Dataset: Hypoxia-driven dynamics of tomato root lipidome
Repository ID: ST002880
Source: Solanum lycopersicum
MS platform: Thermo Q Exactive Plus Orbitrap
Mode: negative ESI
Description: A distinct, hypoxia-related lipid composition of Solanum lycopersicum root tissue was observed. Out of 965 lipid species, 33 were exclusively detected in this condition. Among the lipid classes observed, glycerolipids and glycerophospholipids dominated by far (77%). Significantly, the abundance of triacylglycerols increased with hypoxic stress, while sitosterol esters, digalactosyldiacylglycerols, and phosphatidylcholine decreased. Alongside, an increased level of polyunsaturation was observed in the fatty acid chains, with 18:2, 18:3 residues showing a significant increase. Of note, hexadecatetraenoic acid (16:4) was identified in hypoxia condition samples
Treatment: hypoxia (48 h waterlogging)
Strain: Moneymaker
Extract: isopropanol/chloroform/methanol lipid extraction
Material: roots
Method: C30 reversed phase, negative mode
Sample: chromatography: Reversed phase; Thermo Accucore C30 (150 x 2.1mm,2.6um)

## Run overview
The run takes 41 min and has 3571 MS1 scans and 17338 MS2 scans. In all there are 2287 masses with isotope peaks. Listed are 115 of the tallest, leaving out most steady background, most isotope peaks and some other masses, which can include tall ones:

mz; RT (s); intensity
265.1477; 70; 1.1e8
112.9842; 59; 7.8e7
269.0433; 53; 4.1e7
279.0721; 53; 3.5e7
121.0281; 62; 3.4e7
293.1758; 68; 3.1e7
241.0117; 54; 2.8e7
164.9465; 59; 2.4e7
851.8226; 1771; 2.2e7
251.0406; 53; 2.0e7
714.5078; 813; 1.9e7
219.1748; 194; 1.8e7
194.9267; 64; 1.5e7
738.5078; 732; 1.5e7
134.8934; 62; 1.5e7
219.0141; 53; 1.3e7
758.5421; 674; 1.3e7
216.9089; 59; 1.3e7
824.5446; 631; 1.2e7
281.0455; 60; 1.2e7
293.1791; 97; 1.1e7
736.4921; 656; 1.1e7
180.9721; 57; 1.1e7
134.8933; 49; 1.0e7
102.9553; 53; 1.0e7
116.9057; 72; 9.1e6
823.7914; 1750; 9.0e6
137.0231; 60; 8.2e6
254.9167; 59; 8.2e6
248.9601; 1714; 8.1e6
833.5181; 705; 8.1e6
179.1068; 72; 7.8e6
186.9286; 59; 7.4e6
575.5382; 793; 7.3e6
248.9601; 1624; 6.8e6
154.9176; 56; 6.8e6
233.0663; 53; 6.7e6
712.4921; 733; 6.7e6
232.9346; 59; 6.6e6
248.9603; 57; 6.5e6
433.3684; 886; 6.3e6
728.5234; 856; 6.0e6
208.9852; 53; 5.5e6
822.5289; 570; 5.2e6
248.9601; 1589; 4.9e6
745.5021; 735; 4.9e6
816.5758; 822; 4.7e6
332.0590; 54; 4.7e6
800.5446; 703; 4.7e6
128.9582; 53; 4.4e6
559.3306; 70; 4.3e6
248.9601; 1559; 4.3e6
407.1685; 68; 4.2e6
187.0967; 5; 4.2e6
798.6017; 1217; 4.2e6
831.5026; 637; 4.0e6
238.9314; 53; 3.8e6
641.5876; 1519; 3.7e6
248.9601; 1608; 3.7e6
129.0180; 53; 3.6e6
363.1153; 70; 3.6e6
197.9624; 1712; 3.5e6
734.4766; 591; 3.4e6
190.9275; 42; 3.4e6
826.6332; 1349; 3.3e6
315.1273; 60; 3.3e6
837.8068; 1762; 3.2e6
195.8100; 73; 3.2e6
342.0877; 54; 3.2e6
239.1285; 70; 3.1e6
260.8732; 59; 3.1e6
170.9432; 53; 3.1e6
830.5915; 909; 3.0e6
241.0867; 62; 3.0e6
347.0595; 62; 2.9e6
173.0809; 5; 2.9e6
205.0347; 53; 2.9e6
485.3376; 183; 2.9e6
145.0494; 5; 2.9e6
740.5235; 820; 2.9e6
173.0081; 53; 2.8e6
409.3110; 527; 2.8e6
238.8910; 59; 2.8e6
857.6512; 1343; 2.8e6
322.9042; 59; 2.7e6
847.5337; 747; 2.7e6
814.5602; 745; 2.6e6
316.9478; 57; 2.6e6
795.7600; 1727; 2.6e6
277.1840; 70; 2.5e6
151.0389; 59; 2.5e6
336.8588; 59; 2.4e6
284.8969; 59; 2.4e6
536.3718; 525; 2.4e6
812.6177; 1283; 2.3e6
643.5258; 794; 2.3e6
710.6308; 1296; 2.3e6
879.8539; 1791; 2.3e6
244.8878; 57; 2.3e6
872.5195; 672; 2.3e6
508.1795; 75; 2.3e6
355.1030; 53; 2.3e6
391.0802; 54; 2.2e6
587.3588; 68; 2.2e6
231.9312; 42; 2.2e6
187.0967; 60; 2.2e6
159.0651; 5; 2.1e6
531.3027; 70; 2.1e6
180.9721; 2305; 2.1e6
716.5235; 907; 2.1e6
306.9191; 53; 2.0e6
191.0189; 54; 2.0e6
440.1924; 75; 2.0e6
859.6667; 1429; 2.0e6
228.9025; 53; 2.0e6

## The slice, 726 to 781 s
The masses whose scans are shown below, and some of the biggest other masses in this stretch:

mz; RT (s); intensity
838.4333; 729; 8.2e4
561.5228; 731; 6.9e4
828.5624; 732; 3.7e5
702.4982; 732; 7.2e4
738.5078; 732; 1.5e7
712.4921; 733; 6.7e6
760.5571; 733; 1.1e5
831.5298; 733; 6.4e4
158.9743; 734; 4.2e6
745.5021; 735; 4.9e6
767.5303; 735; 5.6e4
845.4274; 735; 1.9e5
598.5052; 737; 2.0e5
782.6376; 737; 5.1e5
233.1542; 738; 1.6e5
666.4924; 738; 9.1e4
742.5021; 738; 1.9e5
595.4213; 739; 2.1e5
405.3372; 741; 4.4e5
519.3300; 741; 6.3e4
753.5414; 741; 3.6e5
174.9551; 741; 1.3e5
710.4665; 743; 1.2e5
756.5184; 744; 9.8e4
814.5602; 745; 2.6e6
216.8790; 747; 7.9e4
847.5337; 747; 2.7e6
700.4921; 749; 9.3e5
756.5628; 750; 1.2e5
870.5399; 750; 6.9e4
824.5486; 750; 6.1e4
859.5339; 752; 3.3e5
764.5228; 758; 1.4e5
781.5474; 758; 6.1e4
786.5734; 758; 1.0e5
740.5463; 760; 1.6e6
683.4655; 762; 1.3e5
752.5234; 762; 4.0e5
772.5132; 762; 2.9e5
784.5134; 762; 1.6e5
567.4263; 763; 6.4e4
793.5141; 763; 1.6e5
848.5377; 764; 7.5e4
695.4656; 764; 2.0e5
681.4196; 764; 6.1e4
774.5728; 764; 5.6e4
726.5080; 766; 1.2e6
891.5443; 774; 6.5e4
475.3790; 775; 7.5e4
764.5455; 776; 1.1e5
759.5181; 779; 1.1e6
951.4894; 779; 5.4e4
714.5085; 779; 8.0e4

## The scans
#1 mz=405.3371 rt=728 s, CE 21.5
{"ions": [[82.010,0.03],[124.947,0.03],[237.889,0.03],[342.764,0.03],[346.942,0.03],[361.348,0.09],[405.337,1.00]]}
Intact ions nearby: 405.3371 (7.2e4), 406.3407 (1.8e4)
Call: Best ion formula, uncertain: C26H45O3-.

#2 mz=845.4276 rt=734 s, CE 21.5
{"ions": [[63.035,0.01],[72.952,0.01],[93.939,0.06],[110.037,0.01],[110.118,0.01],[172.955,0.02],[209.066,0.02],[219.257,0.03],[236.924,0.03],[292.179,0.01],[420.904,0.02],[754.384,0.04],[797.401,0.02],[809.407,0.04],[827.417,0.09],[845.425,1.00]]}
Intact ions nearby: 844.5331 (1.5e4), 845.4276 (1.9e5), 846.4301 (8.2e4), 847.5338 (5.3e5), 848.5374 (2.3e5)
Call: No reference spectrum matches. No confident formula. Mass differences fit H2O to 827.417, 2 H2O to 809.407.

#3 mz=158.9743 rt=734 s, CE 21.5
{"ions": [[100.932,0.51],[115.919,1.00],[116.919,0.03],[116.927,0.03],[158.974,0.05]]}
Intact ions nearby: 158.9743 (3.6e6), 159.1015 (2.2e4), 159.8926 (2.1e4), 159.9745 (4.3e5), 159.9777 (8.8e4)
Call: Reads as inorganic or metal-containing ion.

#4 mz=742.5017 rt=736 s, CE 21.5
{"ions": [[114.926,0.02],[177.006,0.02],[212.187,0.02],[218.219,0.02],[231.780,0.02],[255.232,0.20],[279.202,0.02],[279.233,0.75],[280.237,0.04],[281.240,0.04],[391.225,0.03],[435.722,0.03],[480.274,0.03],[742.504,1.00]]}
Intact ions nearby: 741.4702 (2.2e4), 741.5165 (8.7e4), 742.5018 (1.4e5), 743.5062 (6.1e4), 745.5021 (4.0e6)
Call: Likely formula C40H74NO9P ([M-H]-, ion C40H73NO9P-). Likely class: Glycerophospholipids.
Peak formulas, by exact mass:
  m/z 255.232 C16H31O2-
  m/z 279.233 C18H31O2-
  m/z 391.225 C19H36O6P-
  m/z 480.274 C22H43NO8P-
  m/z 742.504 C40H73NO9P- precursor
Candidates for C40H74NO9P [M-H]-, with the chance of each:
  CCCCCC=CCC=CCCCCCCCC(=O)OC(COC(=O)CCCCCCCCCCCCCCC)COP(=O)(O)OCCNC=O (in silico) (16%)
  other (84%)

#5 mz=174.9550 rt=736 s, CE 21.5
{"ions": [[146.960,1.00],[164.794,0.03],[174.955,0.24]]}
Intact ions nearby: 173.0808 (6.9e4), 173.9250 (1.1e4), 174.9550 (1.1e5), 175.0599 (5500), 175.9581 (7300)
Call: Reads as inorganic or metal-containing ion. A better scan would help confirm this.

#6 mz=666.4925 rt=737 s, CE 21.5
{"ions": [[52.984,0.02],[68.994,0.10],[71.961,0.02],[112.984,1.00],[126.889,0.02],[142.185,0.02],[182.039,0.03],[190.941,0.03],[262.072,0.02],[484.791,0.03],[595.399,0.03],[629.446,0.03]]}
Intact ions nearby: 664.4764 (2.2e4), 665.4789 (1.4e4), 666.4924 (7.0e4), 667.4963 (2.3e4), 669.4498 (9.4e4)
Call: Best ion formula, uncertain: C36H69NNaO8-. This ion alone may not settle the call. Much of the strong signal is not assigned to this ion.

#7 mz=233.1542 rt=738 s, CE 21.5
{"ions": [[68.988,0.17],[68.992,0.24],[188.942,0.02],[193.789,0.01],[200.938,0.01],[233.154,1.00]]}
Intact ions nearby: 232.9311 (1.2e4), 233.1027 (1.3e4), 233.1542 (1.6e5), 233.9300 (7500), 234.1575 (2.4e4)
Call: Best ion formula, uncertain: C15H21O2-. A better scan would help confirm this.

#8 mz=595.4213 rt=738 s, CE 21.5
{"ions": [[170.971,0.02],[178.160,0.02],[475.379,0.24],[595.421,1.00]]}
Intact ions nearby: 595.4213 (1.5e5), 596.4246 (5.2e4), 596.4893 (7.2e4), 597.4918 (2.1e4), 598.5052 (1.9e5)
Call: Best ion formula, uncertain: C34H59O8-.
Peak formulas, by exact mass:
  m/z 475.379 C30H51O4-
  m/z 595.421 C34H59O8- precursor

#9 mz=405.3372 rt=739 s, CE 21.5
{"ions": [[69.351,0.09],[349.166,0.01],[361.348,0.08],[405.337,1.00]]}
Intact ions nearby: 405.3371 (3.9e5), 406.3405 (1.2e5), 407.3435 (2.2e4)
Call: Ion formula C26H45O3-; adduct and structure open. A better scan would help confirm this.

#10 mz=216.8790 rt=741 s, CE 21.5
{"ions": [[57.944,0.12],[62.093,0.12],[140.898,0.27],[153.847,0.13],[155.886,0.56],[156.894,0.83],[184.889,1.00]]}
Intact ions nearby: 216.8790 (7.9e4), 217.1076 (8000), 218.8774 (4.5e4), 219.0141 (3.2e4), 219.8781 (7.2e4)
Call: Reads as inorganic or metal-containing ion.

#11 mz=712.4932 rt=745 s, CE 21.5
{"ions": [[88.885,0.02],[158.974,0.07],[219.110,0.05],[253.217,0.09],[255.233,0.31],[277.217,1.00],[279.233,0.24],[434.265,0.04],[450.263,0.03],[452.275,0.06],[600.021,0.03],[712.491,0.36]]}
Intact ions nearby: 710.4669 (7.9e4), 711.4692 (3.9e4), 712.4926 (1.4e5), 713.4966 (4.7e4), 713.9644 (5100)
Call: Likely formula C39H72NO8P ([M-H]-, ion C39H71NO8P-). Likely class: Glycerophospholipids.
Peak formulas, by exact mass:
  m/z 253.217 C16H29O2-
  m/z 255.233 C16H31O2-
  m/z 277.217 C18H29O2-
  m/z 279.233 C18H31O2-
  m/z 712.491 C39H71NO8P- precursor

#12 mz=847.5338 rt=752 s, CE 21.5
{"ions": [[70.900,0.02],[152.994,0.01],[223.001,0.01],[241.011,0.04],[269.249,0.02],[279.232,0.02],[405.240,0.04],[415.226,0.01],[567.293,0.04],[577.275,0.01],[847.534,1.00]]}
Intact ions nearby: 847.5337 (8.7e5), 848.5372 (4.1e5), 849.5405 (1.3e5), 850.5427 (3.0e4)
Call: Fragments are those of a phosphatidylinositol. Mass fits PI 17:0_18:2, C44H81O13P, as [M-H]-.
Peak formulas, by exact mass:
  m/z 223.001 C6H8O7P-
  m/z 241.011 C6H10O8P-
  m/z 269.249 C17H33O2-
  m/z 279.232 C18H31O2-
  m/z 405.240 C20H38O6P-
  m/z 415.226 C21H36O6P-
  m/z 567.293 C26H48O11P-
  m/z 847.534 C44H80O13P- precursor

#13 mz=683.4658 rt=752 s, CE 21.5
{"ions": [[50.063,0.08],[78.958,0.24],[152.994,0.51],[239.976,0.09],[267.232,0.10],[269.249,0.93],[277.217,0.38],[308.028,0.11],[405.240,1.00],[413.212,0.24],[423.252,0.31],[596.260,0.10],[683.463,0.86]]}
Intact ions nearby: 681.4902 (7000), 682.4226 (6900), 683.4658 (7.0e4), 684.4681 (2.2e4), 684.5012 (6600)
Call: Level 3: PA 17:0_18:3 | C38H69O8P | [M-H]-.
Peak formulas, by exact mass:
  m/z 267.232 C17H31O2-
  m/z 269.249 C17H33O2-
  m/z 277.217 C18H29O2-
  m/z 405.240 C20H38O6P-
  m/z 423.252 C20H40O7P-
  m/z 683.463 C38H68O8P- precursor

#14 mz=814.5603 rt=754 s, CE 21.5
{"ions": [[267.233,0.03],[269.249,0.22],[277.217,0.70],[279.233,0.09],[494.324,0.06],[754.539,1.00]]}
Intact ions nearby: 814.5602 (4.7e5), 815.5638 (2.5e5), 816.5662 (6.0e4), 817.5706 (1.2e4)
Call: phosphatidylcholine; PC 17:0_18:3; C43H80NO8P; [M+HCOO]-. Double-bond positions are not determined.
Peak formulas, by exact mass:
  m/z 269.249 C17H33O2-
  m/z 277.217 C18H29O2-
  m/z 279.233 C18H31O2-
  m/z 494.324 C24H49NO7P-
  m/z 754.539 C42H77NO8P- (loss of C2H4O2)

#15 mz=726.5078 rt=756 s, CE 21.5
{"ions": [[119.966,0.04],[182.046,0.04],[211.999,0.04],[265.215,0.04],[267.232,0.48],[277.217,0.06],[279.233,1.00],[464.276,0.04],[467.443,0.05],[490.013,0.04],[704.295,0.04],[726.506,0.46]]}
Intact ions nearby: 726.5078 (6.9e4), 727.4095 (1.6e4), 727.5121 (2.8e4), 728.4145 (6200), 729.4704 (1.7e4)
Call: Likely formula C40H74NO8P ([M-H]-, ion C40H73NO8P-). Likely class: Glycerophospholipids.
Peak formulas, by exact mass:
  m/z 182.046 C8H8NO4-
  m/z 267.232 C17H31O2-
  m/z 277.217 C18H29O2-
  m/z 279.233 C18H31O2-
  m/z 726.506 C40H73NO8P- precursor

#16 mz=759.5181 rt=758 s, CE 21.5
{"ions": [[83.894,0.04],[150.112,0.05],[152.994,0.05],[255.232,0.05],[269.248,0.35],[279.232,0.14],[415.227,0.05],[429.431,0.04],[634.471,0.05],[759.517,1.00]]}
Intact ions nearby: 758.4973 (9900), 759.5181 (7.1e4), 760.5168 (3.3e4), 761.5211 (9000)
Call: Best ion formula, uncertain: C41H76O10P-.
Peak formulas, by exact mass:
  m/z 269.248 C17H33O2-
  m/z 279.232 C18H31O2-
  m/z 415.227 C28H31O3-
  m/z 429.431 C27H57O3-
  m/z 634.471 C38H67O5P-•
  m/z 759.517 C41H76O10P- precursor

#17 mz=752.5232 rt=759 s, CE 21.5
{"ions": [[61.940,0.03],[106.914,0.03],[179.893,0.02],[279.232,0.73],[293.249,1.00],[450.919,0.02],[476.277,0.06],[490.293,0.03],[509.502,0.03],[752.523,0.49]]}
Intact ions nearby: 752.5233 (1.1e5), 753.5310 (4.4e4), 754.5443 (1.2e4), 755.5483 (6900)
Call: Likely formula C42H76NO8P ([M-H]-, ion C42H75NO8P-). Likely class: Glycerophospholipids.
Peak formulas, by exact mass:
  m/z 279.232 C18H31O2-
  m/z 293.249 C19H33O2-
  m/z 476.277 C23H43NO7P-
  m/z 752.523 C42H75NO8P- precursor

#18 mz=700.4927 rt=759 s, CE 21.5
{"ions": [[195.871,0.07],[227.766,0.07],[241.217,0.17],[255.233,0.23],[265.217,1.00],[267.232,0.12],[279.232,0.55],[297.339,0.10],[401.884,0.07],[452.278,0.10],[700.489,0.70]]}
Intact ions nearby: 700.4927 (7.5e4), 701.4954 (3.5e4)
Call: Likely formula C38H72NO8P ([M-H]-, ion C38H71NO8P-). Likely class: Glycerophospholipids.
Peak formulas, by exact mass:
  m/z 241.217 C15H29O2-
  m/z 255.233 C16H31O2-
  m/z 265.217 C17H29O2-
  m/z 267.232 C17H31O2-
  m/z 279.232 C18H31O2-
  m/z 452.278 C21H43NO7P-
  m/z 700.489 C38H71NO8P- precursor

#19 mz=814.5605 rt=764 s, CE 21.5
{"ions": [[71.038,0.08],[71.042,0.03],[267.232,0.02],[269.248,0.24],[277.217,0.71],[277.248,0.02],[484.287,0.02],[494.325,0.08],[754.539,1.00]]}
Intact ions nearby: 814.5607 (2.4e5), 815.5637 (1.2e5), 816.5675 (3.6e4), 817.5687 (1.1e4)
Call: PC 17:0_18:3, C43H80NO8P, [M+HCOO]-; phosphatidylcholine by its class-specific fragments.
Peak formulas, by exact mass:
  m/z 269.248 C17H33O2-
  m/z 277.217 C18H29O2-
  m/z 494.325 C24H49NO7P-
  m/z 754.539 C42H77NO8P- (loss of C2H4O2)

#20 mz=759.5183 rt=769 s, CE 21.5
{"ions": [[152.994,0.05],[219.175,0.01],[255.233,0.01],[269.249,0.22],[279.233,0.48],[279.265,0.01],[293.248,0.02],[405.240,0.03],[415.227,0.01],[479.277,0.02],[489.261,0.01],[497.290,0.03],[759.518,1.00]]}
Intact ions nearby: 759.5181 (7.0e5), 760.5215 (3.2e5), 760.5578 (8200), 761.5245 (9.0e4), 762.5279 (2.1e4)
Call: PG 17:0_18:2, C41H77O10P, [M-H]-; phosphatidylglycerol (or its isomer BMP) by its class-specific fragments.
Peak formulas, by exact mass:
  m/z 269.249 C17H33O2-
  m/z 279.233 C18H31O2-
  m/z 405.240 C20H38O6P-
  m/z 479.277 C23H44O8P-
  m/z 759.518 C41H76O10P- precursor

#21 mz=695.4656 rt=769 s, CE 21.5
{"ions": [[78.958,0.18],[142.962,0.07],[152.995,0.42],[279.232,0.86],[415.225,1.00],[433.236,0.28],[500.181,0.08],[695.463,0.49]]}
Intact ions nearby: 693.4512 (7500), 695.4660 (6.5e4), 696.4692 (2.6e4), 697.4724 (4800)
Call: The fragments point to phosphatidic acid: PA 18:2_18:2, C39H69O8P, [M-H]-. Double-bond positions are not determined.
Peak formulas, by exact mass:
  m/z 152.995 C3H6O5P-
  m/z 279.232 C18H31O2-
  m/z 415.225 C21H36O6P-
  m/z 433.236 C21H38O7P-
  m/z 695.463 C39H68O8P- precursor

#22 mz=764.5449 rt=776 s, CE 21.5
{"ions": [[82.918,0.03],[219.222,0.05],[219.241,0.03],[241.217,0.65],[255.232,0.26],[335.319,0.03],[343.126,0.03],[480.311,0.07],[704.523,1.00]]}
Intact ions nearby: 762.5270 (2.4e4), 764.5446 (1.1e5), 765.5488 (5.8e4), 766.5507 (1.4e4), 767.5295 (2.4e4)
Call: phosphatidylcholine; PC 15:0_16:0; C39H78NO8P; [M+HCOO]-. Branching and the place of the chain on the backbone are not determined.
Peak formulas, by exact mass:
  m/z 241.217 C15H29O2-
  m/z 255.232 C16H31O2-
  m/z 704.523 C38H75NO8P- (loss of C2H4O2)

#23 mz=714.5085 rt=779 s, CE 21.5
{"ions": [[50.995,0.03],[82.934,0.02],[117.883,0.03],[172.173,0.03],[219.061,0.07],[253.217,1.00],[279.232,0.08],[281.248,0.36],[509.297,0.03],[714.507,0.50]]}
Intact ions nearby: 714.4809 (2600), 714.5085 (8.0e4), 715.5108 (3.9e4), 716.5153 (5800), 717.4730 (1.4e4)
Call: Likely formula C39H74NO8P ([M-H]-, ion C39H73NO8P-). Likely class: Glycerophospholipids.
Peak formulas, by exact mass:
  m/z 253.217 C16H29O2-
  m/z 281.248 C18H33O2-
  m/z 714.507 C39H73NO8P- precursor

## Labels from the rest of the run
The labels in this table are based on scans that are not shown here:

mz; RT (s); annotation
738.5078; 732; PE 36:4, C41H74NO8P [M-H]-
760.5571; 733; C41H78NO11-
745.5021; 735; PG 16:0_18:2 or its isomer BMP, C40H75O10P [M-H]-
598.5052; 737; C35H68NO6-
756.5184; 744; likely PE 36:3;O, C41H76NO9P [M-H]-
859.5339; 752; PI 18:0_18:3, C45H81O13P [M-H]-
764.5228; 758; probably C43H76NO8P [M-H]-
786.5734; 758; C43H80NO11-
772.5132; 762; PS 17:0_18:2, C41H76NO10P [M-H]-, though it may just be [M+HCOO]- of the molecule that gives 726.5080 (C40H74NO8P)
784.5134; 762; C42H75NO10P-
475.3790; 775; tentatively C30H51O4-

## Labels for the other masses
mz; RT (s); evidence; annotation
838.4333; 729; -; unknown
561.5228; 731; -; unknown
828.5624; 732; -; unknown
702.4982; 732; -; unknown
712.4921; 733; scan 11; probably C39H72NO8P [M-H]-
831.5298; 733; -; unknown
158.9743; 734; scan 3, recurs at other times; probably an inorganic or metal-containing ion (perhaps background, or a peak's tail)
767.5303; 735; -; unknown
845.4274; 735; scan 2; unknown
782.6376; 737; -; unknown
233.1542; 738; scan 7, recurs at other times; tentatively C15H21O2- (perhaps background, or a peak's tail)
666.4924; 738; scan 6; tentatively C36H69NNaO8- (the spectrum may be mixed)
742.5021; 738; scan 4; probably C40H74NO9P [M-H]-
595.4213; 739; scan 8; tentatively C34H59O8-
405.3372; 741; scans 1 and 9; tentatively C26H45O3-
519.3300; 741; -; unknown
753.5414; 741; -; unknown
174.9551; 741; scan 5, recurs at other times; probably an inorganic or metal-containing ion (perhaps background, or a peak's tail)
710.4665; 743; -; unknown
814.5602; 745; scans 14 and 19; PC 17:0_18:3, C43H80NO8P [M+HCOO]-
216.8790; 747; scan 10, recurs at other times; probably an inorganic or metal-containing ion (perhaps background, or a peak's tail)
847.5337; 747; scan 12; PI 17:0_18:2, C44H81O13P [M-H]-
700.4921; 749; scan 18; probably C38H72NO8P [M-H]-
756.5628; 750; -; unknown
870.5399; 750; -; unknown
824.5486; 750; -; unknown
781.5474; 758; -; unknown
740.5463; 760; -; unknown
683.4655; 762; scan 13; PA 17:0_18:3, C38H69O8P [M-H]-
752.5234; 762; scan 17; probably C42H76NO8P [M-H]-
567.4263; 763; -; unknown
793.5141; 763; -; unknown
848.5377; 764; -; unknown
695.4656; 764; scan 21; PA 18:2_18:2, C39H69O8P [M-H]-
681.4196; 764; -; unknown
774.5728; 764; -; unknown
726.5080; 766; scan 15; probably C40H74NO8P [M-H]-
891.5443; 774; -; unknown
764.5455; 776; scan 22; PC 15:0_16:0, C39H78NO8P [M+HCOO]-
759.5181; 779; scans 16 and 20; PG 17:0_18:2 or its isomer BMP, C41H77O10P [M-H]-
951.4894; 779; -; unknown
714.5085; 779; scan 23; probably C39H74NO8P [M-H]-